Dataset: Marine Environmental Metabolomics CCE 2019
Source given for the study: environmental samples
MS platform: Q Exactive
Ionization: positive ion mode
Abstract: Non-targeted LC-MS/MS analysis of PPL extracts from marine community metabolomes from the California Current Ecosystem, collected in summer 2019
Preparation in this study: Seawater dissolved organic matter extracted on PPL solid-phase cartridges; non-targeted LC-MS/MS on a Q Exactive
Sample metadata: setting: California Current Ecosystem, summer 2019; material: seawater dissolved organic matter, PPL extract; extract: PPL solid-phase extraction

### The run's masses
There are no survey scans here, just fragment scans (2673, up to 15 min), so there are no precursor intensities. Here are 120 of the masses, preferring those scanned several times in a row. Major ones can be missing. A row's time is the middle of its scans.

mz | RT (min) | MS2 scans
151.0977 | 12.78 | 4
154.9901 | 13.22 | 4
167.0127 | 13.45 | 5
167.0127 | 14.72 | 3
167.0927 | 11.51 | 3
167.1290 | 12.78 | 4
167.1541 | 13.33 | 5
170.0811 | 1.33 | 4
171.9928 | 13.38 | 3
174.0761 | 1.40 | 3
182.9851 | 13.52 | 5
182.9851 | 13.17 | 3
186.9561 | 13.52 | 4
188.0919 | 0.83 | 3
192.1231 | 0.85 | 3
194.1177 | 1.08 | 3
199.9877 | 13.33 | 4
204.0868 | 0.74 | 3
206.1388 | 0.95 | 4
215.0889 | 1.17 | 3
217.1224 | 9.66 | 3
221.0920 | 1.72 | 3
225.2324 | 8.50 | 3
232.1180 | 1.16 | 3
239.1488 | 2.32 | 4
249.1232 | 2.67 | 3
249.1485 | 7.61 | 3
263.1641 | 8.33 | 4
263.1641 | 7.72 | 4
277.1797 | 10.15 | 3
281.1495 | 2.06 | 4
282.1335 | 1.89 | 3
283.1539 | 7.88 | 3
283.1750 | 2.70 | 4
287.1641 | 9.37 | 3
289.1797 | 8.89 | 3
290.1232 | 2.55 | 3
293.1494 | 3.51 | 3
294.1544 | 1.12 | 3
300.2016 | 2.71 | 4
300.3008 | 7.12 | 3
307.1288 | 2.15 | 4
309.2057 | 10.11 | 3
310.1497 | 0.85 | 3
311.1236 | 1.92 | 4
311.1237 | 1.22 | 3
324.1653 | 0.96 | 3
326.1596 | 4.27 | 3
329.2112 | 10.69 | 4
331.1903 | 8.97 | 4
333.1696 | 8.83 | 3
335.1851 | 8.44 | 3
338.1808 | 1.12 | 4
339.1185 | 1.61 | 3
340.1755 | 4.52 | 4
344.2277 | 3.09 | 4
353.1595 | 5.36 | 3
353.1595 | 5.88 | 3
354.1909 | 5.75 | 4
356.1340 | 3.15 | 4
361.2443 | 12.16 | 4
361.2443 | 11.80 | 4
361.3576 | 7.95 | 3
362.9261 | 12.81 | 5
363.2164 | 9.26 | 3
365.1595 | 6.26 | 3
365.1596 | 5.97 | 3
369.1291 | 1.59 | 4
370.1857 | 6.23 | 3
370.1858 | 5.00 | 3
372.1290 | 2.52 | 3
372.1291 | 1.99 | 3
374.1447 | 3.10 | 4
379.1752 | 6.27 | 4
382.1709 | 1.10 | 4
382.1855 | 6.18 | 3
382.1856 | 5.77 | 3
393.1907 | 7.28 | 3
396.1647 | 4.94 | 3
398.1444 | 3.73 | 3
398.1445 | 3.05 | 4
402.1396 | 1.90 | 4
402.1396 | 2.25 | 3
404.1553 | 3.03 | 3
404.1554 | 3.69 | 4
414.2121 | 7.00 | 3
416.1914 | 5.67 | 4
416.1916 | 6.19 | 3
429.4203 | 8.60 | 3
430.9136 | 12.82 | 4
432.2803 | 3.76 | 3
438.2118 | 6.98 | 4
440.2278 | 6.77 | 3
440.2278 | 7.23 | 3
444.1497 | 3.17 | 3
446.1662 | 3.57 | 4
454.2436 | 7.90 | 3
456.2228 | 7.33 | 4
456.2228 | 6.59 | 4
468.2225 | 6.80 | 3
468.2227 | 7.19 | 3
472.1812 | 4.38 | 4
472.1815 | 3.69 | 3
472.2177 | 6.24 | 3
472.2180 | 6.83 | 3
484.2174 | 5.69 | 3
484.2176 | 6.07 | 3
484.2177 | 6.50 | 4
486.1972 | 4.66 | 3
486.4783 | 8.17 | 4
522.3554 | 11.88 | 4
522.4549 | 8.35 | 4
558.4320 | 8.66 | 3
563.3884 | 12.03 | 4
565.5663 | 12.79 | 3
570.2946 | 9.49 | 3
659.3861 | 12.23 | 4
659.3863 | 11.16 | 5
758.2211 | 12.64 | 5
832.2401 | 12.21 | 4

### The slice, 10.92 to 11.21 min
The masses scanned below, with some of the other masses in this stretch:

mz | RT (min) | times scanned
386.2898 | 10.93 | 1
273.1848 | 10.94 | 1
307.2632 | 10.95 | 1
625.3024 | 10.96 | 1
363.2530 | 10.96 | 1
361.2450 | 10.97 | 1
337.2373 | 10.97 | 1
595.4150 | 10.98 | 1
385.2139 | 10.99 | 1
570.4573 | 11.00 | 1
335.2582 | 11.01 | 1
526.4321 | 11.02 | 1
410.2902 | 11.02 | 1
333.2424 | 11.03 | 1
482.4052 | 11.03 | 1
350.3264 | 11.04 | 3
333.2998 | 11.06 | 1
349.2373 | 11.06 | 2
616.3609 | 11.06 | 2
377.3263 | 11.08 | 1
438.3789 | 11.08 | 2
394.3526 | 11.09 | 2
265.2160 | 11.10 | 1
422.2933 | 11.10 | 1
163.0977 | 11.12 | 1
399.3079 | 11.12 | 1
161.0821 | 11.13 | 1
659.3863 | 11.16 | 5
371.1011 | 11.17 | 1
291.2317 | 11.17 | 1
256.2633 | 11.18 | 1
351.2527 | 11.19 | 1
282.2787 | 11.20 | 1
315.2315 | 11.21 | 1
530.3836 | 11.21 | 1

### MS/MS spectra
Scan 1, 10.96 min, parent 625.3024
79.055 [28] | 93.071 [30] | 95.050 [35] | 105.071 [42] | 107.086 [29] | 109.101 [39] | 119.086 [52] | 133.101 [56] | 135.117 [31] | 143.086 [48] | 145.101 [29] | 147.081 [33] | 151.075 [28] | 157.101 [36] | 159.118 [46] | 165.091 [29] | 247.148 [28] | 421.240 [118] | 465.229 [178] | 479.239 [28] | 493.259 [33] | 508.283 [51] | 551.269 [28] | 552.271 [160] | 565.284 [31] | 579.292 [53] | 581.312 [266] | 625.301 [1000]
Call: Likely formula C36H40N4O6 ([M+H]+, ion C36H41N4O6+). Likely class: Tetrapyrroles and derivatives.
Peaks:
- 79.055: C6H7+
- 93.071: C7H9+
- 95.050: C6H7O+
- 105.071: C8H9+
- 107.086: C8H11+
- 109.101: C8H13+
- 119.086: C9H11+
- 135.117: C10H15+
- 143.086: C11H11+
- 147.081: C10H11O+
- 151.075: C9H11O2+
- 157.101: C12H13+
- 159.118: C12H15+
- 165.091: C10H13O2+
- 247.148: C19H19+
- 493.259: C30H37O6+ (C6H4N4 lost)
- 551.269: C35H37NO5+•
- 625.301: precursor

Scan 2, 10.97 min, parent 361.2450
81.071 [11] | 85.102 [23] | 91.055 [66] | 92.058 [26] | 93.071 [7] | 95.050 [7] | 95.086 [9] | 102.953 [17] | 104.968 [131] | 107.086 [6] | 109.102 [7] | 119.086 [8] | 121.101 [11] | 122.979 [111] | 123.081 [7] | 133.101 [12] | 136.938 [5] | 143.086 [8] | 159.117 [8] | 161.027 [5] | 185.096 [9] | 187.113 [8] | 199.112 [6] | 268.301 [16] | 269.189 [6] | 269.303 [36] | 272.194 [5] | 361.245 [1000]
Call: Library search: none. No formula scored well. By mass alone: 143.086 C11H11+, 123.081 C8H11O+, 121.101 C9H13+, 119.086 C9H11+, 109.102 C8H13+, 95.086 C7H11+, 95.050 C6H7O+, 93.071 C7H9+, 91.055 C7H7+, 85.102 C6H13+, 81.071 C6H9+. Commonly read as 91.055 (benzyl or tropylium), though other structures fit.

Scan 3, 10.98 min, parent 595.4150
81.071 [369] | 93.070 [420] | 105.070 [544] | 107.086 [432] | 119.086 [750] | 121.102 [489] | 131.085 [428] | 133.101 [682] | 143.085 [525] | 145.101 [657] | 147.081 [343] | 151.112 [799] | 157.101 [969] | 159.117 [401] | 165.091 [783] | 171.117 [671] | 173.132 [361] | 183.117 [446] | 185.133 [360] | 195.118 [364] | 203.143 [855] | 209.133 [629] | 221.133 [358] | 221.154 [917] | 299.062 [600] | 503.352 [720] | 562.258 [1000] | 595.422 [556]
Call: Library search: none. No formula scored well. By mass alone: 173.132 C13H17+, 171.117 C13H15+, 159.117 C12H15+, 157.101 C12H13+, 151.112 C10H15O+, 143.085 C11H11+, 131.085 C10H11+, 121.102 C9H13+, 119.086 C9H11+, 107.086 C8H11+, 105.070 C8H9+, 93.070 C7H9+, 81.071 C6H9+.

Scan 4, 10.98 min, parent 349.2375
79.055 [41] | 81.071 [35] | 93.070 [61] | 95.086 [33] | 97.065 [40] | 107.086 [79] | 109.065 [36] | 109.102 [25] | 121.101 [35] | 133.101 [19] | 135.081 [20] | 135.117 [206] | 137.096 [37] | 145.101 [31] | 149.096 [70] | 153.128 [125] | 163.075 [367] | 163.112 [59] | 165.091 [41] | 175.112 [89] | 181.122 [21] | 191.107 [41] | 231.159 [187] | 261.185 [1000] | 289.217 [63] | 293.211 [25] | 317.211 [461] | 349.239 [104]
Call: Likely formula C21H32O4 ([M+H]+, ion C21H33O4+).
Peaks:
- 79.055: C6H7+
- 93.070: C7H9+
- 97.065: C6H9O+
- 107.086: C8H11+
- 135.117: C10H15+
- 149.096: C10H13O+
- 153.128: C10H17O+ (C11H16O3 lost)
- 163.075: C10H11O2+ (C11H22O2 lost)
- 163.112: C11H15O+ (C10H18O3 lost)
- 165.091: C10H13O2+ (C11H20O2 lost)
- 175.112: C12H15O+ (C9H18O3 lost)
- 191.107: C12H15O2+ (C9H18O2 lost)
- 231.159: C12H23O4+ (C9H10 lost)
- 261.185: C17H25O2+ (C4H8O2 lost)
- 289.217: C19H29O2+ (C2H4O2 lost)
- 317.211: C20H29O3+ (CH4O lost)
- 349.239: precursor

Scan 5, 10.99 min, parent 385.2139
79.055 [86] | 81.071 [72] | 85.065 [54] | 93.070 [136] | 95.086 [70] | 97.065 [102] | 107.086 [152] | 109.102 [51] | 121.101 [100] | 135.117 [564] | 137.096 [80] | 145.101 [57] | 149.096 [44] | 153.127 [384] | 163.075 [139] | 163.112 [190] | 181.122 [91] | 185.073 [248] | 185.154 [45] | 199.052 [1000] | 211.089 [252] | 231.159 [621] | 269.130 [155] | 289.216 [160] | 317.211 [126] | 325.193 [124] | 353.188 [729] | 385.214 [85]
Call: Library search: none. Formula candidates: C20H34O5P+, score 0.27. Mass differences fit CH4O to 353.188, C2H4O2 to 325.193. By mass alone: 163.112 C11H15O+, 153.127 C10H17O+, 137.096 C9H13O+, 135.117 C10H15+, 121.101 C9H13+, 109.102 C8H13+, 107.086 C8H11+, 97.065 C6H9O+, 95.086 C7H11+, 93.070 C7H9+, 85.065 C5H9O+, 81.071 C6H9+, 79.055 C6H7+.

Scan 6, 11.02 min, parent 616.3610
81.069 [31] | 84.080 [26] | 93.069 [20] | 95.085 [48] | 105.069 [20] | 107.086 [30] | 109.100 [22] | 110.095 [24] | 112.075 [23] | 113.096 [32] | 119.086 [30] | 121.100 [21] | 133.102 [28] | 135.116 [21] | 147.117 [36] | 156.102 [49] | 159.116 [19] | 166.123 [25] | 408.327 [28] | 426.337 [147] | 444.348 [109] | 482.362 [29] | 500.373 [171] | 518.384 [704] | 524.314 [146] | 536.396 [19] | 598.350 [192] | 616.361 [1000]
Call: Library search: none. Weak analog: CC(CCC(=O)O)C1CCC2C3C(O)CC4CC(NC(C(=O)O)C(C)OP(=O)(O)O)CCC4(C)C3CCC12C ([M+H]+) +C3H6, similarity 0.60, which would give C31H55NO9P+. Formula candidates: C31H55NO9P+, score 0.86; C33H55KNO7+, score 0.09. The first would be C31H54NO9P as [M+H]+. Assuming C31H55NO9P+: peaks explained: 598.350 C31H53NO8P+, 524.314 C28H47NO6P+, 518.384 C31H52NO5+, 444.348 C28H46NO3+, 156.102 C8H14NO2+, 147.117 C11H15+, 119.086 C9H11+, 113.096 C7H13O+, 107.086 C8H11+, 95.085 C7H11+, 81.069 C6H9+.

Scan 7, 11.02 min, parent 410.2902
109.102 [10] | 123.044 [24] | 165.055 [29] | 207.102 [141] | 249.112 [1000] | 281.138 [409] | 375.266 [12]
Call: Best ion formula, uncertain: C23H40NO5+. This scan alone may not settle the call. Much of the strong signal is not assigned to this ion.

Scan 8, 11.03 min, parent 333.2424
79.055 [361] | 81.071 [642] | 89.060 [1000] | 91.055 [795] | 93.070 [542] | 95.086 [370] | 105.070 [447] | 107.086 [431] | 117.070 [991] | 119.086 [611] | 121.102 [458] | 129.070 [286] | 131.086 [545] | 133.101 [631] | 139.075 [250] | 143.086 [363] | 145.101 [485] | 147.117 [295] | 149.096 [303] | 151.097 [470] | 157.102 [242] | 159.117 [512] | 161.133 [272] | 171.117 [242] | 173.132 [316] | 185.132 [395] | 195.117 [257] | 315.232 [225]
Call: Likely formula C21H32O3 ([M+H]+, ion C21H33O3+).
Peaks:
- 79.055: C6H7+
- 81.071: C6H9+
- 91.055: C7H7+
- 93.070: C7H9+
- 95.086: C7H11+
- 105.070: C8H9+
- 107.086: C8H11+
- 117.070: C9H9+
- 119.086: C9H11+
- 121.102: C9H13+
- 129.070: C10H9+
- 131.086: C10H11+
- 139.075: C8H11O2+ (C13H22O lost)
- 143.086: C11H11+ (C10H22O3 lost)
- 147.117: C11H15+ (C10H18O3 lost)
- 149.096: C10H13O+ (C11H20O2 lost)
- 157.102: C12H13+ (C9H20O3 lost)
- 159.117: C12H15+ (C9H18O3 lost)
- 161.133: C12H17+ (C9H16O3 lost)
- 171.117: C13H15+ (C8H18O3 lost)
- 173.132: C13H17+ (C8H16O3 lost)
- 185.132: C14H17+ (C7H16O3 lost)
- 315.232: C21H31O2+ (H2O lost)

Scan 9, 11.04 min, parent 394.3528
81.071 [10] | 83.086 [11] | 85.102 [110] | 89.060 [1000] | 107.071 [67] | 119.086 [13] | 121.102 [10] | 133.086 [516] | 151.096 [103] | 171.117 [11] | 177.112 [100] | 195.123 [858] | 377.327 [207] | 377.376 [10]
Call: Likely formula C21H44O5 ([M+NH4]+, ion C21H48NO5+).
Structure candidates for C21H44O5 [M+NH4]+, most likely first:
- 2-[2-[2-(2-tridecoxyethoxy)ethoxy]ethoxy]ethanol, CCCCCCCCCCCCCOCCOCCOCCOCCO, p=0.13
- 2-[2-[2-(2-tridecan-7-yloxyethoxy)ethoxy]ethoxy]ethanol, CCCCCCC(CCCCCC)OCCOCCOCCOCCO, p=0.06
- CCCCCCCCCCCC(C)OCCOCCOCCOCCO (in silico), p=0.04
- something else, p=0.77
Peaks:
- 85.102: C6H13+
- 107.071: C4H11O3+
- 151.096: C6H15O4+
- 195.123: C8H19O5+ (C13H29N lost)
- 377.327: C21H45O5+ (NH3 lost)

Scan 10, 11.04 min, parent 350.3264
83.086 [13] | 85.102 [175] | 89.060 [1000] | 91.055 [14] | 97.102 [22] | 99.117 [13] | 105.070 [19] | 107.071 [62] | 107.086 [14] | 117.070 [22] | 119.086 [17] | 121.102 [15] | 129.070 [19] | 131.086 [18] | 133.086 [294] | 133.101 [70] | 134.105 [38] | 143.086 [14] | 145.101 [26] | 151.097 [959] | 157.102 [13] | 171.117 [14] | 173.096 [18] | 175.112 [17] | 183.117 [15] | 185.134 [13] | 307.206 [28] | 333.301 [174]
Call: Likely formula C19H40O4 ([M+NH4]+, ion C19H44NO4+). Likely class: Organooxygen compounds.
Structure candidates for C19H40O4 [M+NH4]+, most likely first:
- 2-[2-(2-tridecoxyethoxy)ethoxy]ethanol, CCCCCCCCCCCCCOCCOCCOCCO, p=0.52
- something else, p=0.48
Peaks:
- 85.102: C6H13+
- 107.071: C4H11O3+
- 151.097: C6H15O4+ (C13H29N lost)
- 333.301: C19H41O4+ (NH3 lost)

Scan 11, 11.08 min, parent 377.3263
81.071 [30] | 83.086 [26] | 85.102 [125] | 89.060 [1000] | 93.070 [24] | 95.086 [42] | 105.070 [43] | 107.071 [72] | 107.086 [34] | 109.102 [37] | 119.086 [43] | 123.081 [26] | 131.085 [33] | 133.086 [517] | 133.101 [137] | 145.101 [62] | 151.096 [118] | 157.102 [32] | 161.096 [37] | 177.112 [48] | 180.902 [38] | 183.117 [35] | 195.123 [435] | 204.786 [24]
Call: Appears at about the same time as scan 9, and together they fit one molecule, C21H44O5, as [M+NH4]+ there and [M+H]+ here. [M+H]+ of C21H44O5; a weak lead is 2-[2-[2-(2-tridecoxyethoxy)ethoxy]ethoxy]ethanol, CCCCCCCCCCCCCOCCOCCOCCOCCO or something close to it.
Peaks:
- 85.102: C6H13+
- 95.086: C7H11+
- 105.070: C8H9+
- 107.071: C4H11O3+
- 119.086: C9H11+
- 151.096: C6H15O4+
- 195.123: C8H19O5+ (C13H26 lost)

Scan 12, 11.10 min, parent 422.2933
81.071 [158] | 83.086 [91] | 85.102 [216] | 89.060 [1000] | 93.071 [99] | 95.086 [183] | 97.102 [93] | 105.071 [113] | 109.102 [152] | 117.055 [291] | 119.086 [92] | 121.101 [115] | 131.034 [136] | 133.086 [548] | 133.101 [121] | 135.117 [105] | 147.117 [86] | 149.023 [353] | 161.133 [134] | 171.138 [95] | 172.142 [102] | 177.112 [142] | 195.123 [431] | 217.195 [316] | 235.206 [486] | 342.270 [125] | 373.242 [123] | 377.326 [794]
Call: Likely formula C21H40O5S ([M+NH4]+, ion C21H44NO5S+). This scan alone may not settle the call.
Peaks:
- 81.071: C6H9+
- 83.086: C6H11+
- 85.102: C6H13+
- 93.071: C7H9+
- 95.086: C7H11+
- 97.102: C7H13+
- 105.071: C8H9+
- 109.102: C8H13+
- 117.055: C5H9O3+
- 119.086: C9H11+
- 121.101: C9H13+
- 131.034: C5H7O4+
- 135.117: C10H15+
- 147.117: C11H15+
- 161.133: C12H17+
- 171.138: C10H19O2+
- 195.123: C8H19O5+
- 217.195: C16H25+
- 373.242: C20H37O4S+

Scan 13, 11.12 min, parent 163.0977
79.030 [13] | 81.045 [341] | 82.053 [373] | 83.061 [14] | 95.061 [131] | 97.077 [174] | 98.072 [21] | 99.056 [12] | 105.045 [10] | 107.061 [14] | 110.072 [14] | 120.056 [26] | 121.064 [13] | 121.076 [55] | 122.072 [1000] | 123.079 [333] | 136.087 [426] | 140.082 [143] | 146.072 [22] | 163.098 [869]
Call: Ion formula C8H11N4+; adduct and structure open.
Peaks:
- 81.045: C4H5N2+ (C4H6N2 lost)
- 95.061: C5H7N2+ (C3H4N2 lost)
- 97.077: C5H9N2+ (C3H2N2 lost)
- 121.076: C7H9N2+ (CH2N2 lost)
- 122.072: C6H8N3+ (C2H3N lost)
- 123.079: C6H9N3+•
- 136.087: C7H10N3+ (HCN lost)
- 163.098: precursor

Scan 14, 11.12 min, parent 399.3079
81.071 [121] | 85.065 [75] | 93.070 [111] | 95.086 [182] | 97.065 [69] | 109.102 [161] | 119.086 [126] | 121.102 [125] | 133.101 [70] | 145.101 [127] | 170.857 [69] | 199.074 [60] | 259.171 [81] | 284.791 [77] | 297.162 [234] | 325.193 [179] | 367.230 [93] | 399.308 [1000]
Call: Appears at about the same time as scan 11, and the two masses fit one molecule, C21H44O5, as [M+H]+ there and [M+Na]+ here. That would make the ion C21H44NaO5+.
Peaks:
- 81.071: C6H9+
- 85.065: C5H9O+
- 93.070: C7H9+
- 95.086: C7H11+
- 97.065: C6H9O+
- 109.102: C8H13+
- 119.086: C9H11+
- 121.102: C9H13+
- 399.308: precursor

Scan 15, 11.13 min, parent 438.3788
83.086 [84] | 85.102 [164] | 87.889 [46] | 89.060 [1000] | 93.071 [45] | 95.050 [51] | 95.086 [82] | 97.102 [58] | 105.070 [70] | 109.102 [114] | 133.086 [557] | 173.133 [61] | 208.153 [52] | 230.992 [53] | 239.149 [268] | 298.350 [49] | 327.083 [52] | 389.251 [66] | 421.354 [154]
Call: Likely formula C23H48O6 ([M+NH4]+, ion C23H52NO6+). Likely class: Organooxygen compounds.
Peaks:
- 83.086: C6H11+
- 85.102: C6H13+
- 93.071: C7H9+
- 95.050: C6H7O+
- 95.086: C7H11+
- 97.102: C7H13+
- 105.070: C8H9+
- 109.102: C8H13+
- 173.133: C13H17+
- 239.149: C10H23O6+ (C13H29N lost)
- 421.354: C23H49O6+ (NH3 lost)

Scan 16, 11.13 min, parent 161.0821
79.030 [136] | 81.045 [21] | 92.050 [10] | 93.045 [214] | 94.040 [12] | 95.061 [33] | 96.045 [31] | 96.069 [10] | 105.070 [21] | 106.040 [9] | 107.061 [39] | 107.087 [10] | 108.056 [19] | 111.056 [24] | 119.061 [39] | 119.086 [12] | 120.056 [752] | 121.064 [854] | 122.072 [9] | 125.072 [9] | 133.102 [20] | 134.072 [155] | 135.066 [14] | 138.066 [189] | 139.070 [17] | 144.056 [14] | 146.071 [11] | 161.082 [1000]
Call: Ion formula C8H9N4+; adduct and structure open.
Peaks:
- 79.030: C4H3N2+ (C4H6N2 lost)
- 93.045: C5H5N2+ (C3H4N2 lost)
- 107.061: C6H7N2+ (C2H2N2 lost)
- 119.061: C7H7N2+ (CH2N2 lost)
- 120.056: C6H6N3+ (C2H3N lost)
- 121.064: C6H7N3+•
- 134.072: C7H8N3+ (HCN lost)
- 161.082: precursor

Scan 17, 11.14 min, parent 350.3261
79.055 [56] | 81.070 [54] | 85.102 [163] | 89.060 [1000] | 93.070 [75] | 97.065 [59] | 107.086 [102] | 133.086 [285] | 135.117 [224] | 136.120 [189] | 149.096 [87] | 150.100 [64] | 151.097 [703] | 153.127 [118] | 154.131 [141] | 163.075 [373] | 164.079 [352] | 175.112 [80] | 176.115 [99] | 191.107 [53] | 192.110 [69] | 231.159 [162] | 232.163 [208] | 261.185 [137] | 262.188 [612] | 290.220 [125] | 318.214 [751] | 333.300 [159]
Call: Likely formula C19H40O4 ([M+NH4]+, ion C19H44NO4+).

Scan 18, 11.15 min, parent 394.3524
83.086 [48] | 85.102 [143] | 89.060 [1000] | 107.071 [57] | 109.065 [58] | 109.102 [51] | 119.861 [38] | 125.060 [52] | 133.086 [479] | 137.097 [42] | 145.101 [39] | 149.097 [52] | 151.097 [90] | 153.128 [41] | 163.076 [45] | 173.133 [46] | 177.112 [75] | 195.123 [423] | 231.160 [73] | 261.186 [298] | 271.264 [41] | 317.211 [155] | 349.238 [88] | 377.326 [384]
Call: Appears at about the same time as scan 11, and together they fit one molecule, C21H44O5, as [M+H]+ there and [M+NH4]+ here. So this ion is probably C21H48NO5+.
Structure candidates for C21H44O5 [M+NH4]+, most likely first:
- 2-[2-[2-(2-tridecoxyethoxy)ethoxy]ethoxy]ethanol, CCCCCCCCCCCCCOCCOCCOCCOCCO, p=0.13
- 2-[2-[2-(2-tridecan-7-yloxyethoxy)ethoxy]ethoxy]ethanol, CCCCCCC(CCCCCC)OCCOCCOCCOCCO, p=0.06
- CCCCCCCCCCCC(C)OCCOCCOCCOCCO (in silico), p=0.04
- something else, p=0.77
Peaks:
- 83.086: C6H11+
- 85.102: C6H13+
- 107.071: C4H11O3+
- 109.065: C7H9O+
- 109.102: C8H13+
- 125.060: C7H9O2+
- 137.097: C9H13O+
- 149.097: C10H13O+
- 151.097: C6H15O4+
- 153.128: C10H17O+
- 173.133: C13H17+
- 195.123: C8H19O5+ (C13H29N lost)

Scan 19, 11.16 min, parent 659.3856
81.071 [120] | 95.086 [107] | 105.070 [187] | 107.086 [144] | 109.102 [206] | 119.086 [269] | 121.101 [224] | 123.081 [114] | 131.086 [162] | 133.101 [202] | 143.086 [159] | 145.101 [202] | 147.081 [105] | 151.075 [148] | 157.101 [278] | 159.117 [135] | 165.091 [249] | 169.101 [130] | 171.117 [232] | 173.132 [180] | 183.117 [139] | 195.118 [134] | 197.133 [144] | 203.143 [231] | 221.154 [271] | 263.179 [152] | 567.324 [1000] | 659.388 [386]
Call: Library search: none. No formula scored well. By mass alone: 173.132 C13H17+, 171.117 C13H15+, 169.101 C13H13+, 159.117 C12H15+, 157.101 C12H13+, 143.086 C11H11+, 131.086 C10H11+, 123.081 C8H11O+, 121.101 C9H13+, 119.086 C9H11+, 109.102 C8H13+, 107.086 C8H11+, 105.070 C8H9+, 95.086 C7H11+, 81.071 C6H9+.

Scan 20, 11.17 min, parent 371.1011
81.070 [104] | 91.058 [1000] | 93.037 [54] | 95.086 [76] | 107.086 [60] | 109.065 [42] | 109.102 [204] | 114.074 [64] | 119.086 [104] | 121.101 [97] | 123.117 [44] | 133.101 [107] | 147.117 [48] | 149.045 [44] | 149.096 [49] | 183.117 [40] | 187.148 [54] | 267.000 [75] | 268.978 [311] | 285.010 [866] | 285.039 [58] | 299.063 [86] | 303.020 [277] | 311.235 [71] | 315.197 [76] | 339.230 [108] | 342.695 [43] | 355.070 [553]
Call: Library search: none. No formula scored well. By mass alone: 121.101 C9H13+, 119.086 C9H11+, 109.102 C8H13+, 107.086 C8H11+, 95.086 C7H11+, 81.070 C6H9+.

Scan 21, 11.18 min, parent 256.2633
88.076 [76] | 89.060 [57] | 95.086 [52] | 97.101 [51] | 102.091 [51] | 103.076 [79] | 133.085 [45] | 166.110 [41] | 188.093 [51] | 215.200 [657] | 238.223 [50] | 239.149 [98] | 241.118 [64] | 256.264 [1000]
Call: Best ion formula, uncertain: C16H34NO+.

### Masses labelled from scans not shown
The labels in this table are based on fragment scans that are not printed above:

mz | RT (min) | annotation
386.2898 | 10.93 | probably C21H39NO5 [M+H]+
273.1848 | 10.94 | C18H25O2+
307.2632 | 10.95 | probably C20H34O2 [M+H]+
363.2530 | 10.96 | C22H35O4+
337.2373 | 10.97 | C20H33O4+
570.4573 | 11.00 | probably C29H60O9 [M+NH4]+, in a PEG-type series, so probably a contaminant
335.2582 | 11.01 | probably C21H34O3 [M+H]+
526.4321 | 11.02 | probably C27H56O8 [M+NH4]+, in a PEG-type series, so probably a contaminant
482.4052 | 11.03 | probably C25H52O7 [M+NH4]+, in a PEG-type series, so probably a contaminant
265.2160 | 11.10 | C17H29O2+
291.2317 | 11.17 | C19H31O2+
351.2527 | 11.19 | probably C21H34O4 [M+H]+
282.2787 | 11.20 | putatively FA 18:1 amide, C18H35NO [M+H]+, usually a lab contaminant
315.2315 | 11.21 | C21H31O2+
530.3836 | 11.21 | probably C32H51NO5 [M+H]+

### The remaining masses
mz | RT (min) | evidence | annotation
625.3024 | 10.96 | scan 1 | probably C36H40N4O6 [M+H]+
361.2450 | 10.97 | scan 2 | unassigned
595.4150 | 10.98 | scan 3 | unassigned
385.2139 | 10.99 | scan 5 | unassigned
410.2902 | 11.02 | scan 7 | tentatively C23H40NO5+ (the spectrum may be mixed)
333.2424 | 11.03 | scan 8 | probably C21H32O3 [M+H]+
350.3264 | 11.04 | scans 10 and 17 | probably C19H40O4 [M+NH4]+, in a PEG-type series, so probably a contaminant
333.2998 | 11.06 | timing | probably [M+H]+ of the molecule that gives 350.3264 (C19H40O4), in a PEG-type series, so probably a contaminant
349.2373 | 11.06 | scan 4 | probably C21H32O4 [M+H]+
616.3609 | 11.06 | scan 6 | unassigned
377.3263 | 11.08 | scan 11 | tentatively 2-[2-[2-(2-tridecoxyethoxy)ethoxy]ethoxy]ethanol or an isomer, C21H44O5 [M+H]+, usually a lab contaminant
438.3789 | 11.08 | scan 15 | probably C23H48O6 [M+NH4]+, in a PEG-type series, so probably a contaminant
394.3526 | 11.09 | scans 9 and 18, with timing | probably [M+NH4]+ of the molecule that gives 377.3263 (C21H44O5), usually a lab contaminant
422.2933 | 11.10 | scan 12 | probably C21H40O5S [M+NH4]+
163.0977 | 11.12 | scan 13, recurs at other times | C8H11N4+ (perhaps background, or a peak's tail)
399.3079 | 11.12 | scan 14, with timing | probably [M+Na]+ of the molecule that gives 377.3263 (C21H44O5), usually a lab contaminant
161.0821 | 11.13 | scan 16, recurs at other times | C8H9N4+ (perhaps background, or a peak's tail)
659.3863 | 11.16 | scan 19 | unassigned
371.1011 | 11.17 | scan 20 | unassigned
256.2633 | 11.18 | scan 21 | tentatively C16H34NO+

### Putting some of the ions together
- At 11.04 min, 2 masses probably come from one molecule, C19H40O4, in a PEG-type series, so probably a contaminant: 350.3264 [M+NH4]+ and 333.2998 [M+H]+.
- At 11.08 min, 3 masses probably come from one molecule, tentatively 2-[2-[2-(2-tridecoxyethoxy)ethoxy]ethoxy]ethanol or an isomer (C21H44O5), usually a lab contaminant: 377.3263 [M+H]+, 399.3079 [M+Na]+ and 394.3526 [M+NH4]+.